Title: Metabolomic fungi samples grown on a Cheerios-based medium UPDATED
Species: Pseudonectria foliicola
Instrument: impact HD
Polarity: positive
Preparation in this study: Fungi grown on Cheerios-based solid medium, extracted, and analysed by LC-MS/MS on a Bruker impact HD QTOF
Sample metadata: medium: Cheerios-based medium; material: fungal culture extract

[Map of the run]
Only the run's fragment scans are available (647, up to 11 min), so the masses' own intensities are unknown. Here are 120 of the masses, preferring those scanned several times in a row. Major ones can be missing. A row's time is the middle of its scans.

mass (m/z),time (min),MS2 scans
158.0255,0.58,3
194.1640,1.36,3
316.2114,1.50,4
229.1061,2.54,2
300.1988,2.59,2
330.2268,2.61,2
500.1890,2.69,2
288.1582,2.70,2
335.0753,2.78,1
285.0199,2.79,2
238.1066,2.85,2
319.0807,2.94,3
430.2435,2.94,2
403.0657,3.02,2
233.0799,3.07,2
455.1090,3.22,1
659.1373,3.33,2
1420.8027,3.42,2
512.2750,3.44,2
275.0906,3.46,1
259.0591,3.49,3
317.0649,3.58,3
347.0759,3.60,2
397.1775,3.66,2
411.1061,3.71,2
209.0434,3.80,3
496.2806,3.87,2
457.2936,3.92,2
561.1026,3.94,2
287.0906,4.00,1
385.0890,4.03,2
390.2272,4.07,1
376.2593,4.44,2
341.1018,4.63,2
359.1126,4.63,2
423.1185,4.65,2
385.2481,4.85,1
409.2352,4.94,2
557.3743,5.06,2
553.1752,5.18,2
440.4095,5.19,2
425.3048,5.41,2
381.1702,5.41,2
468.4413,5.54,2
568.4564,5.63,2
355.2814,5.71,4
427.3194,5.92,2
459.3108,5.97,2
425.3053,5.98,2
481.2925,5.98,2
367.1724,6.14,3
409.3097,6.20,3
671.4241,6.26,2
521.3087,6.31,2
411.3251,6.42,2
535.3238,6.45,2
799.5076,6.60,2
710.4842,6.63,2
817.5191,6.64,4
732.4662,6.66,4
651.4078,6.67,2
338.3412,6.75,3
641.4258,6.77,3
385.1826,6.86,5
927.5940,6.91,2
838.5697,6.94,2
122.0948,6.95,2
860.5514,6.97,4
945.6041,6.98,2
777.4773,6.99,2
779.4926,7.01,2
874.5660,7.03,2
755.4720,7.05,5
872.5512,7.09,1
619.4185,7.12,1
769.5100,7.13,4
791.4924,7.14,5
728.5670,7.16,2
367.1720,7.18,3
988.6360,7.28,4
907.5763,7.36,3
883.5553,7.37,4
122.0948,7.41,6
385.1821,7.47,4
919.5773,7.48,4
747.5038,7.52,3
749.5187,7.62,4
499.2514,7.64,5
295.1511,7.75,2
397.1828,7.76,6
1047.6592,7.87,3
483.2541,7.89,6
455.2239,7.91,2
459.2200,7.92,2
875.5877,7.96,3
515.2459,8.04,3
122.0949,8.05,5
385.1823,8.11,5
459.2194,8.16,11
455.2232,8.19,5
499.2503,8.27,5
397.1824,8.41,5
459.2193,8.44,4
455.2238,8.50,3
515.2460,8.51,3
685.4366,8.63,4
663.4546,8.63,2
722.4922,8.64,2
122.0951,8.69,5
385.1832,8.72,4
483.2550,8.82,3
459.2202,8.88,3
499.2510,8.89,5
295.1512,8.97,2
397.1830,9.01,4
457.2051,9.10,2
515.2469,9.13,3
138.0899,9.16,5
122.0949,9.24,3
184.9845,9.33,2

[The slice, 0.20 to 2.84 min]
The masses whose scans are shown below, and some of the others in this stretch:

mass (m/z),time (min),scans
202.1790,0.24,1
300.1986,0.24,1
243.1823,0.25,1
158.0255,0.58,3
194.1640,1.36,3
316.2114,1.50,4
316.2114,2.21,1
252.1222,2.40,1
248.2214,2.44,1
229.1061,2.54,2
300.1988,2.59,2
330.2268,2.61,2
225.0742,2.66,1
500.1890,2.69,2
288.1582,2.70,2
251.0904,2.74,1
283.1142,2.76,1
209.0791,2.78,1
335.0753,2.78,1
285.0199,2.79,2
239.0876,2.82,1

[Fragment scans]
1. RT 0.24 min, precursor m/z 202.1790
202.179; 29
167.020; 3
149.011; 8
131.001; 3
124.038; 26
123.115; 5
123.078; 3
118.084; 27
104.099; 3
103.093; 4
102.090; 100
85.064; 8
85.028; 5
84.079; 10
Tentatively 4-Hydroxy-1-(2-hydroxyethyl)-2,2,6,6-tetramethylpiperidine, CC1(C)CC(O)CC(C)(C)N1CCO (C11H23NO2, [M+H]+).
Structure candidates for C11H23NO2 [M+H]+, most likely first:
- 4-Hydroxy-1-(2-hydroxyethyl)-2,2,6,6-tetramethylpiperidine, CC1(C)CC(O)CC(C)(C)N1CCO 60%
- none of these 40%
Assigned peaks:
- m/z 202.179 precursor
- m/z 123.115 C9H15+
- m/z 102.090 C5H12NO+ loss of C6H12O
- m/z 85.064 C5H9O+ loss of C6H15NO
- m/z 85.028 C4H5O2+
- m/z 84.079 C5H10N+ loss of C6H14O2

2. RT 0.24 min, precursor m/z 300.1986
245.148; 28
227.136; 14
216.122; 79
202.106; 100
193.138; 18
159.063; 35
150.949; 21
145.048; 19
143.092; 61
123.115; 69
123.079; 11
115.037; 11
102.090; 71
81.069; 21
Probably not a sample metabolite as such: magnesium adduct ion, MgC12H31NO4Na+.

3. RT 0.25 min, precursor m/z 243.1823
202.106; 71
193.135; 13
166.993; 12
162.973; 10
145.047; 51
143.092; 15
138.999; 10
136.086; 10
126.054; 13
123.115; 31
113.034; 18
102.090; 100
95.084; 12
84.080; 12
Fragments with one fitting formula: 84.080 C5H10N+.

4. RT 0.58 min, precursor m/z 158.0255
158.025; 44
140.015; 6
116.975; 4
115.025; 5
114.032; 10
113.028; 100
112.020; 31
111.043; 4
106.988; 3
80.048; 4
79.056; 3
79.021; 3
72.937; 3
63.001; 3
Likely Cc1ncsc1CC(=O)O (C6H7NO2S, [M+H]+).
Structure candidates for C6H7NO2S [M+H]+, most likely first:
- Cc1ncsc1CC(=O)O 74%
- none of these 26%
Assigned peaks:
- m/z 158.025 precursor
- m/z 140.015 C6H6NOS+ loss of H2O
- m/z 112.020 C5H6NS+ loss of CH2O2
- m/z 80.048 C5H6N+ loss of CH2O2S

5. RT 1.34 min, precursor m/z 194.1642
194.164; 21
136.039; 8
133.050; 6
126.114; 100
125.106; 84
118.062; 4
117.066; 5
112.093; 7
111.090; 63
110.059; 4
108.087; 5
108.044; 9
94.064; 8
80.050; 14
Ion formula C11H20N3+; adduct and structure open.
Assigned peaks:
- m/z 194.164 precursor
- m/z 125.106 C7H13N2+ loss of C4H7N
- m/z 111.090 C6H11N2+ loss of C5H9N
- m/z 94.064 C6H8N+ loss of C5H12N2
- m/z 80.050 C5H6N+ loss of C6H14N2

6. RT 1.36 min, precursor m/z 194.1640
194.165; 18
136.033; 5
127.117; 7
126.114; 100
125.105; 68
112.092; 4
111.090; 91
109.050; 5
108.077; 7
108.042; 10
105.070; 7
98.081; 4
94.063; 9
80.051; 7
Ion formula C11H20N3+; adduct and structure open.
Assigned peaks:
- m/z 194.165 precursor
- m/z 125.105 C7H13N2+ loss of C4H7N
- m/z 111.090 C6H11N2+ loss of C5H9N
- m/z 105.070 C8H9+ loss of C3H11N3

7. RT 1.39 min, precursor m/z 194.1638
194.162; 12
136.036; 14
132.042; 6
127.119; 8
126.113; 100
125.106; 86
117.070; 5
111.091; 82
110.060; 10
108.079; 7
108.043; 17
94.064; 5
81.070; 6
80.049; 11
Ion formula probably C11H20N3+. The call may need more than this one scan.
Assigned peaks:
- m/z 194.162 precursor
- m/z 125.106 C7H13N2+ loss of C4H7N
- m/z 111.091 C6H11N2+ loss of C5H9N
- m/z 108.079 C7H10N+ loss of C4H10N2
- m/z 94.064 C6H8N+ loss of C5H12N2
- m/z 81.070 C6H9+ loss of C5H11N3
- m/z 80.049 C5H6N+ loss of C6H14N2

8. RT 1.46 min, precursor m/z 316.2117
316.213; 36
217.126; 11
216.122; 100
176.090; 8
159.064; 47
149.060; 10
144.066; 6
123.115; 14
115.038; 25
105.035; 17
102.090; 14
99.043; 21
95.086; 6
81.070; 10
Ion C16H30NO5+, likely [M+H]+ of C16H29NO5; structure open.
Structure candidates for C16H29NO5 [M+H]+, most likely first:
- COC(=O)CCC(=O)OCCN1C(C)(C)CC(O)CC1(C)C 62%
- C=C(CC(=O)OC)OOCCN1C(C)(C)CC(O)CC1(C)C 6%
- COC(=O)CCC(=O)OCCN1C(C)(C)CCC(O)C1(C)C 3%
- none of these 29%
Assigned peaks:
- m/z 316.213 precursor
- m/z 216.122 C10H18NO4+ loss of C6H12O
- m/z 176.090 C7H14NO4+ loss of C9H16O
- m/z 159.064 C7H11O4+ loss of C9H19NO
- m/z 115.038 C5H7O3+
- m/z 102.090 C5H12NO+
- m/z 99.043 C5H7O2+
- m/z 95.086 C7H11+
- m/z 81.070 C6H9+

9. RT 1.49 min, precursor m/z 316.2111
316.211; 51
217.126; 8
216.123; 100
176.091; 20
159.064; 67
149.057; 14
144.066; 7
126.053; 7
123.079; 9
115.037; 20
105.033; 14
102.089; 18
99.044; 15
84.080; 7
Ion C16H30NO5+, likely [M+H]+ of C16H29NO5; structure open.
Structure candidates for C16H29NO5 [M+H]+, most likely first:
- COC(=O)CCC(=O)OCCN1C(C)(C)CC(O)CC1(C)C 62%
- C=C(CC(=O)OC)OOCCN1C(C)(C)CC(O)CC1(C)C 6%
- COC(=O)CCC(=O)OCCN1C(C)(C)CCC(O)C1(C)C 3%
- none of these 29%
Assigned peaks:
- m/z 316.211 precursor
- m/z 216.123 C10H18NO4+ loss of C6H12O
- m/z 176.091 C7H14NO4+ loss of C9H16O
- m/z 159.064 C7H11O4+ loss of C9H19NO
- m/z 123.079 C8H11O+ loss of C8H19NO4
- m/z 115.037 C5H7O3+
- m/z 105.033 C7H5O+
- m/z 99.044 C5H7O2+
- m/z 84.080 C5H10N+

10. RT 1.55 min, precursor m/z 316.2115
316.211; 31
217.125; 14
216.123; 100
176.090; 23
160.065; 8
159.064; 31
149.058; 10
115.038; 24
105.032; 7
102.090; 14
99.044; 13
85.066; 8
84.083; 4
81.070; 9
Tentatively COC(=O)CCC(=O)OCCN1C(C)(C)CC(O)CC1(C)C (C16H29NO5, [M+H]+).
Structure candidates for C16H29NO5 [M+H]+, most likely first:
- COC(=O)CCC(=O)OCCN1C(C)(C)CC(O)CC1(C)C 50%
- C=C(CC(=O)OC)OOCCN1C(C)(C)CC(O)CC1(C)C 6%
- COC(=O)CCC(=O)OCCN1C(C)(C)CCC(O)C1(C)C 3%
- none of these 41%
Assigned peaks:
- m/z 316.211 precursor
- m/z 216.123 C10H18NO4+ loss of C6H12O
- m/z 176.090 C7H14NO4+ loss of C9H16O
- m/z 159.064 C7H11O4+ loss of C9H19NO
- m/z 149.058 C9H9O2+
- m/z 115.038 C5H7O3+
- m/z 105.032 C7H5O+
- m/z 102.090 C5H12NO+
- m/z 99.044 C5H7O2+
- m/z 81.070 C6H9+

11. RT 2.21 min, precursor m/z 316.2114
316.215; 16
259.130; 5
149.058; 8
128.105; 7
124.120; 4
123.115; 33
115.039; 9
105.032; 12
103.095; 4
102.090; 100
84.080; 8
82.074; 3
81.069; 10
Ion C16H30NO5+, likely [M+H]+ of C16H29NO5; structure open. Class: Fatty Acyls.
Structure candidates for C16H29NO5 [M+H]+, most likely first:
- COC(=O)CCC(=O)OCCN1C(C)(C)CC(O)CC1(C)C 11%
- CC1(C)CC(OC(=O)CCCC(=O)O)CC(C)(C)N1CCO (in silico) 3%
- COC(=O)CCC(=O)OC1CC(C)(C)N(CCO)C(C)(C)C1 (in silico) 3%
- none of these 83%
Assigned peaks:
- m/z 149.058 C9H9O2+
- m/z 128.105 C7H14NO+ loss of C9H16O4
- m/z 123.115 C9H15+ loss of C7H15NO5
- m/z 115.039 C5H7O3+
- m/z 105.032 C7H5O+
- m/z 102.090 C5H12NO+
- m/z 84.080 C5H10N+
- m/z 81.069 C6H9+

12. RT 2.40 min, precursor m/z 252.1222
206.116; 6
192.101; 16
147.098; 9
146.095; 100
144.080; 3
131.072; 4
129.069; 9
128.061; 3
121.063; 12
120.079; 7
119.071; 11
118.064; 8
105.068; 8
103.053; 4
Ion C13H18NO4+, likely [M+H]+ of C13H17NO4; structure open.
Structure candidates for C13H17NO4 [M+H]+, most likely first:
- 1-methyl hydrogen 3-phenyl-2(s),2'(s)-iminodipropionate, COC(=O)C(Cc1ccccc1)NC(C)C(=O)O 24%
- none of these 76%
Assigned peaks:
- m/z 206.116 C12H16NO2+ loss of CH2O2
- m/z 192.101 C11H14NO2+ loss of C2H4O2
- m/z 146.095 C10H12N+ loss of C3H6O4
- m/z 129.069 C10H9+ loss of C3H9NO4
- m/z 121.063 C8H9O+ loss of C5H9NO3
- m/z 120.079 C8H10N+ loss of C5H8O4
- m/z 119.071 C8H9N+•
- m/z 118.064 C8H8N+ loss of C5H10O4
- m/z 105.068 C8H9+ loss of C5H9NO4

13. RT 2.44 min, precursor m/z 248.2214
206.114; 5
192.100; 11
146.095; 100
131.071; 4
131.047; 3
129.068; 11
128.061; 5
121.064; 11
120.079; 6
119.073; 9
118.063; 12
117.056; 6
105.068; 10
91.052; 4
Ion formula C13H30NO3+; adduct and structure open. This scan alone may not settle the call.

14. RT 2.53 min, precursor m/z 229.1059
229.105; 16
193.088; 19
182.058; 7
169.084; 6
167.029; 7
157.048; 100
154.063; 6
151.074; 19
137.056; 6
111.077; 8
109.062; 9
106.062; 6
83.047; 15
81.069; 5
Ion C11H17O5+, likely [M+H]+ of C11H16O5; structure open.
Structure candidates for C11H16O5 [M+H]+, most likely first:
- CCC(C)(O)c1oc(=O)cc(OC)c1CO (in silico) 15%
- none of these 85%
Assigned peaks:
- m/z 229.105 precursor
- m/z 169.084 C9H13O3+ loss of C2H4O2
- m/z 157.048 C7H9O4+ loss of C4H8O
- m/z 151.074 C9H11O2+ loss of C2H6O3
- m/z 83.047 C5H7O+ loss of C6H10O4
- m/z 81.069 C6H9+ loss of C5H8O5

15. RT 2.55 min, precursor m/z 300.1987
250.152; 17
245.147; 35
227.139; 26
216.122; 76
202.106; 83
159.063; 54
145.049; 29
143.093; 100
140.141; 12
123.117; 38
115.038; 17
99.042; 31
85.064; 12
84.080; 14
Fragments with one fitting formula: 123.117 C9H15+, 84.080 C5H10N+.

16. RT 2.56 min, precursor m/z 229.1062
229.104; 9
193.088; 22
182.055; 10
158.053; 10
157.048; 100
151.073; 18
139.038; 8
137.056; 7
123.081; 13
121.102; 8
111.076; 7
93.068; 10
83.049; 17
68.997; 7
Ion C11H17O5+, likely [M+H]+ of C11H16O5; structure open.
Structure candidates for C11H16O5 [M+H]+, most likely first:
- CCC(C)(O)c1oc(=O)cc(OC)c1CO (in silico) 15%
- none of these 85%
Assigned peaks:
- m/z 229.104 precursor
- m/z 157.048 C7H9O4+ loss of C4H8O
- m/z 151.073 C9H11O2+ loss of C2H6O3
- m/z 139.038 C7H7O3+ loss of C4H10O2
- m/z 93.068 C7H9+ loss of C4H8O5
- m/z 83.049 C5H7O+ loss of C6H10O4
- m/z 68.997 C3HO2+ loss of C8H16O3

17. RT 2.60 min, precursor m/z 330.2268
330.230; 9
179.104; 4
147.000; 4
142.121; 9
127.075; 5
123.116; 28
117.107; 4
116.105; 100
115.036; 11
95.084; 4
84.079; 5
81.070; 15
Ion C17H32NO5+, likely [M+H]+ of C17H31NO5; structure open. Class: Fatty Acyls.
Structure candidates for C17H31NO5 [M+H]+, most likely first:
- COCCN1C(C)(C)CC(OC(=O)CCCC(=O)O)CC1(C)C (in silico) 9%
- COCCN1C(C)(C)CC(OC(=O)CCC(=O)OC)CC1(C)C (in silico) 6%
- none of these 85%
Assigned peaks:
- m/z 142.121 C8H16NO+ loss of C9H16O4
- m/z 127.075 C7H11O2+
- m/z 123.116 C9H15+
- m/z 116.105 C6H14NO+
- m/z 81.070 C6H9+

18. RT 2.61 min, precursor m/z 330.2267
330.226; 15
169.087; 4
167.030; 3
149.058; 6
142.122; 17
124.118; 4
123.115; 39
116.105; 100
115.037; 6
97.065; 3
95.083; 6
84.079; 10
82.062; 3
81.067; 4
Ion C17H32NO5+, likely [M+H]+ of C17H31NO5; structure open. Class: Fatty Acyls.
Structure candidates for C17H31NO5 [M+H]+, most likely first:
- COCCN1C(C)(C)CC(OC(=O)CCCC(=O)O)CC1(C)C (in silico) 9%
- COCCN1C(C)(C)CC(OC(=O)CCC(=O)OC)CC1(C)C (in silico) 6%
- none of these 85%
Assigned peaks:
- m/z 330.226 precursor
- m/z 149.058 C9H9O2+
- m/z 142.122 C8H16NO+ loss of C9H16O4
- m/z 123.115 C9H15+
- m/z 116.105 C6H14NO+
- m/z 115.037 C5H7O3+
- m/z 84.079 C5H10N+

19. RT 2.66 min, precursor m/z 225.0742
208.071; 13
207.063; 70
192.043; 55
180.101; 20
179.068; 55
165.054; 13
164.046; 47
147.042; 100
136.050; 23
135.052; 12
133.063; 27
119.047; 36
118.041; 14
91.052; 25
Likely COc1c(O)cc2c(c1O)C(=O)OC(C)C2 or a close isomer (C11H12O5, [M+H]+).
Structure candidates for C11H12O5 [M+H]+, most likely first:
- COc1c(O)cc2c(c1O)C(=O)OC(C)C2 18%
- 5,7-dihydroxy-O-methylmellein, COc1c(O)cc(O)c2c1C(=O)OC(C)C2 5%
- none of these 77%
Assigned peaks:
- m/z 208.071 C11H12O4+•
- m/z 207.063 C11H11O4+ loss of H2O
- m/z 179.068 C10H11O3+ loss of CH2O2
- m/z 165.054 C9H9O3+ loss of C2H4O2
- m/z 164.046 C9H8O3+•
- m/z 147.042 C9H7O2+ loss of C2H6O3
- m/z 136.050 C8H8O2+•
- m/z 119.047 C8H7O+ loss of C3H6O4
- m/z 118.041 C8H6O+•
- m/z 91.052 C7H7+ loss of C4H6O5

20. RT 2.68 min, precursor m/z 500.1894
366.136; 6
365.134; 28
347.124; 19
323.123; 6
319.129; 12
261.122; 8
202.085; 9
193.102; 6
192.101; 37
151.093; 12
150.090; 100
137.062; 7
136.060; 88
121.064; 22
Ion C22H26N7O7+, likely [M+H]+ of C22H25N7O7; structure open.
Structure candidates for C22H25N7O7 [M+H]+, most likely first:
- COc1ccc(CC(NC(C)=O)C(=O)NC2C(C(=O)O)OC(n3cnc4c(N)ncnc43)C2O)cc1 (in silico) 18%
- none of these 82%
Assigned peaks:
- m/z 261.122 C14H17N2O3+
- m/z 202.085 C12H12NO2+
- m/z 192.101 C11H14NO2+
- m/z 150.090 C9H12NO+
- m/z 121.064 C8H9O+

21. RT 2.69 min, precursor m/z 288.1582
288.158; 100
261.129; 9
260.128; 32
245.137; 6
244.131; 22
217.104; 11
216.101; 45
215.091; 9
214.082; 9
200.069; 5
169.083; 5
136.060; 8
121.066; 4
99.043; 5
Ion formula C17H22NO3+; adduct and structure open.
Assigned peaks:
- m/z 288.158 precursor
- m/z 260.128 C15H18NO3+ loss of C2H4
- m/z 244.131 C15H18NO2+ loss of C2H4O
- m/z 216.101 C13H14NO2+ loss of C4H8O
- m/z 215.091 C13H13NO2+•
- m/z 200.069 C12H10NO2+ loss of C5H12O
- m/z 99.043 C5H7O2+ loss of C12H15NO

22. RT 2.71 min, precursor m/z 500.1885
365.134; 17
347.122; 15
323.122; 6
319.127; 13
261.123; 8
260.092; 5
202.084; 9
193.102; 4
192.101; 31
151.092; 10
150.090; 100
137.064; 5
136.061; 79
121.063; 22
Ion C22H26N7O7+, likely [M+H]+ of C22H25N7O7; structure open.
Structure candidates for C22H25N7O7 [M+H]+, most likely first:
- COc1ccc(CC(NC(C)=O)C(=O)NC2C(C(=O)O)OC(n3cnc4c(N)ncnc43)C2O)cc1 (in silico) 18%
- none of these 82%
Assigned peaks:
- m/z 261.123 C14H17N2O3+
- m/z 202.084 C12H12NO2+
- m/z 192.101 C11H14NO2+
- m/z 150.090 C9H12NO+
- m/z 121.063 C8H9O+

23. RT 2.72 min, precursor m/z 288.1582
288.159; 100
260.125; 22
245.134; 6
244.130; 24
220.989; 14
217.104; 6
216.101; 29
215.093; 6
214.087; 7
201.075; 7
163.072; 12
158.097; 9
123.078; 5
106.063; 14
Ion C17H22NO3+, likely [M+H]+ of C17H21NO3; structure open.
Assigned peaks:
- m/z 288.159 precursor
- m/z 260.125 C15H18NO3+ loss of C2H4
- m/z 244.130 C15H18NO2+ loss of C2H4O
- m/z 216.101 C13H14NO2+ loss of C4H8O
- m/z 215.093 C13H13NO2+•

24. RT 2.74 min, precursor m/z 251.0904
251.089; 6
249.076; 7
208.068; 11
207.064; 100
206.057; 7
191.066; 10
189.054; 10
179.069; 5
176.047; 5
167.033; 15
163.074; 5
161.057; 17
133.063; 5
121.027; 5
Ion C13H15O5+, likely [M+H]+ of C13H14O5; structure open. Class: Benzopyrans.
Structure candidates for C13H14O5 [M+H]+, most likely first:
- 2-(2'-hydroxypropyl)-5-methyl-7,8-dihydroxy-chromone, Cc1cc(O)c(O)c2oc(CC(C)O)cc(=O)c12 24%
- none of these 76%
Assigned peaks:
- m/z 251.089 precursor
- m/z 207.064 C11H11O4+ loss of C2H4O
- m/z 189.054 C11H9O3+ loss of C2H6O2
- m/z 179.069 C10H11O3+ loss of C3H4O2
- m/z 167.033 C8H7O4+ loss of C5H8O
- m/z 163.074 C10H11O2+ loss of C3H4O3
- m/z 161.057 C10H9O2+ loss of C3H6O3
- m/z 133.063 C9H9O+ loss of C4H6O4
- m/z 121.027 C7H5O2+ loss of C6H10O3

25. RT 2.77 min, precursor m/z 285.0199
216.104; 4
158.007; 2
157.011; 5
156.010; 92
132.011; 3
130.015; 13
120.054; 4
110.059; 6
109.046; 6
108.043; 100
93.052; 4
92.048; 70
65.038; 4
C10H9ClN4O2S, seen as [M+H]+. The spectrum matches Sulfachloropyridazine, Nc1ccc(S(=O)(=O)Nc2ccc(Cl)nn2)cc1 (MSI level 2).
Assigned peaks:
- m/z 156.010 C6H6NO2S+ from *S(=O)(=O)c1ccc(N)cc1
- m/z 130.015 C4H5ClN3+ from *Nc1ccc(Cl)nn1
- m/z 120.054 C6H6N3+ loss of C4H4ClNO2S
- m/z 110.059 C6H8NO+ loss of C4H2ClN3OS
- m/z 108.043 C6H6NO+ loss of C4H4ClN3OS
- m/z 92.048 C6H6N+ from *c1ccc(N)cc1
- m/z 65.038 C5H5+

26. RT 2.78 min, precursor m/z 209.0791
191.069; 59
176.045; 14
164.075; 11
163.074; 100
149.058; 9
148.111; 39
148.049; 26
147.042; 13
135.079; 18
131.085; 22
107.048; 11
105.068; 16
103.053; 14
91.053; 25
Ion C11H13O4+, likely [M+H]+ of C11H12O4; structure open.
Assigned peaks:
- m/z 191.069 C11H11O3+ loss of H2O
- m/z 176.045 C10H8O3+•
- m/z 163.074 C10H11O2+ loss of CH2O2
- m/z 149.058 C9H9O2+ loss of C2H4O2
- m/z 147.042 C9H7O2+ loss of C2H6O2
- m/z 135.079 C9H11O+ loss of C2H2O3
- m/z 131.085 C10H11+ loss of CH2O4
- m/z 107.048 C7H7O+ loss of C4H6O3
- m/z 103.053 C8H7+ loss of C3H6O4
- m/z 91.053 C7H7+ loss of C4H6O4

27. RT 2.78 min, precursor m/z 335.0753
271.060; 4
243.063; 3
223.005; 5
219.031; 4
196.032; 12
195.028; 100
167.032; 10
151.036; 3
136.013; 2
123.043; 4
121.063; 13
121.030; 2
Tentatively COc1cc(O)cc(C(=O)O)c1C(=O)c1c(O)cc(CO)cc1O or a related isomer (C16H14O8, [M+H]+). Class: Benzene and substituted derivatives.
Structure candidates for C16H14O8 [M+H]+, most likely first:
- COc1cc(O)cc(C(=O)O)c1C(=O)c1c(O)cc(CO)cc1O 38%
- none of these 62%
Assigned peaks:
- m/z 271.060 C15H11O5+ loss of CH2O2 + H2O
- m/z 195.028 C9H7O5+ loss of C7H8O3
- m/z 167.032 C8H7O4+ loss of C8H8O4
- m/z 121.063 C8H9O+

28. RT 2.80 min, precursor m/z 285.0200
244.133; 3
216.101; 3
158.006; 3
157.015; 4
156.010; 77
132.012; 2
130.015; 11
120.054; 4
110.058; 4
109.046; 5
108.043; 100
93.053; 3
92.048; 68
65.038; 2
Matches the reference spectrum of Sulfachloropyridazine. Formula C10H9ClN4O2S, ion [M+H]+, structure Nc1ccc(S(=O)(=O)Nc2ccc(Cl)nn2)cc1. A positional isomer or stereoisomer could give the same spectrum.
Assigned peaks:
- m/z 156.010 C6H6NO2S+ from *S(=O)(=O)c1ccc(N)cc1
- m/z 130.015 C4H5ClN3+ from *Nc1ccc(Cl)nn1
- m/z 120.054 C6H6N3+ loss of C4H4ClNO2S
- m/z 110.058 C6H8NO+ loss of C4H2ClN3OS
- m/z 108.043 C6H6NO+ loss of C4H4ClN3OS
- m/z 92.048 C6H6N+ from *c1ccc(N)cc1
- m/z 65.038 C5H5+

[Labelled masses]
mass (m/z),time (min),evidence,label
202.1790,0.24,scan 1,"tentatively 4-Hydroxy-1-(2-hydroxyethyl)-2,2,6,6-tetramethylpiperidine, C11H23NO2 [M+H]+, usually a lab contaminant"
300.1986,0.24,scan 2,probably a magnesium adduct ion
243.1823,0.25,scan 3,unknown
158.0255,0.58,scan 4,"likely Cc1ncsc1CC(=O)O, C6H7NO2S [M+H]+"
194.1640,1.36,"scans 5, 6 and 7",C11H20N3+
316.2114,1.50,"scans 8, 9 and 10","tentatively COC(=O)CCC(=O)OCCN1C(C)(C)CC(O)CC1(C)C, C16H29NO5 [M+H]+, usually a lab contaminant"
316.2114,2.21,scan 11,probably C16H29NO5 [M+H]+
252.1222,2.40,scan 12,probably C13H17NO4 [M+H]+
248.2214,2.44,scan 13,probably C13H30NO3+
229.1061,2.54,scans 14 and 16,probably C11H16O5 [M+H]+
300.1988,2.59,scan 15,unknown
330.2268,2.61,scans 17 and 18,probably C17H31NO5 [M+H]+
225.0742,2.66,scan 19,"likely COc1c(O)cc2c(c1O)C(=O)OC(C)C2 or an isomer, C11H12O5 [M+H]+"
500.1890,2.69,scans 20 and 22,probably C22H25N7O7 [M+H]+
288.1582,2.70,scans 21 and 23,probably C17H21NO3 [M+H]+
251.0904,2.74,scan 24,probably C13H14O5 [M+H]+
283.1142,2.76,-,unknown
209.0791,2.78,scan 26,probably C11H12O4 [M+H]+
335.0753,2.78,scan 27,"tentatively COc1cc(O)cc(C(=O)O)c1C(=O)c1c(O)cc(CO)cc1O or an isomer, C16H14O8 [M+H]+"
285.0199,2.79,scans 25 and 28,"putatively Sulfachloropyridazine, C10H9ClN4O2S [M+H]+, often an added standard"
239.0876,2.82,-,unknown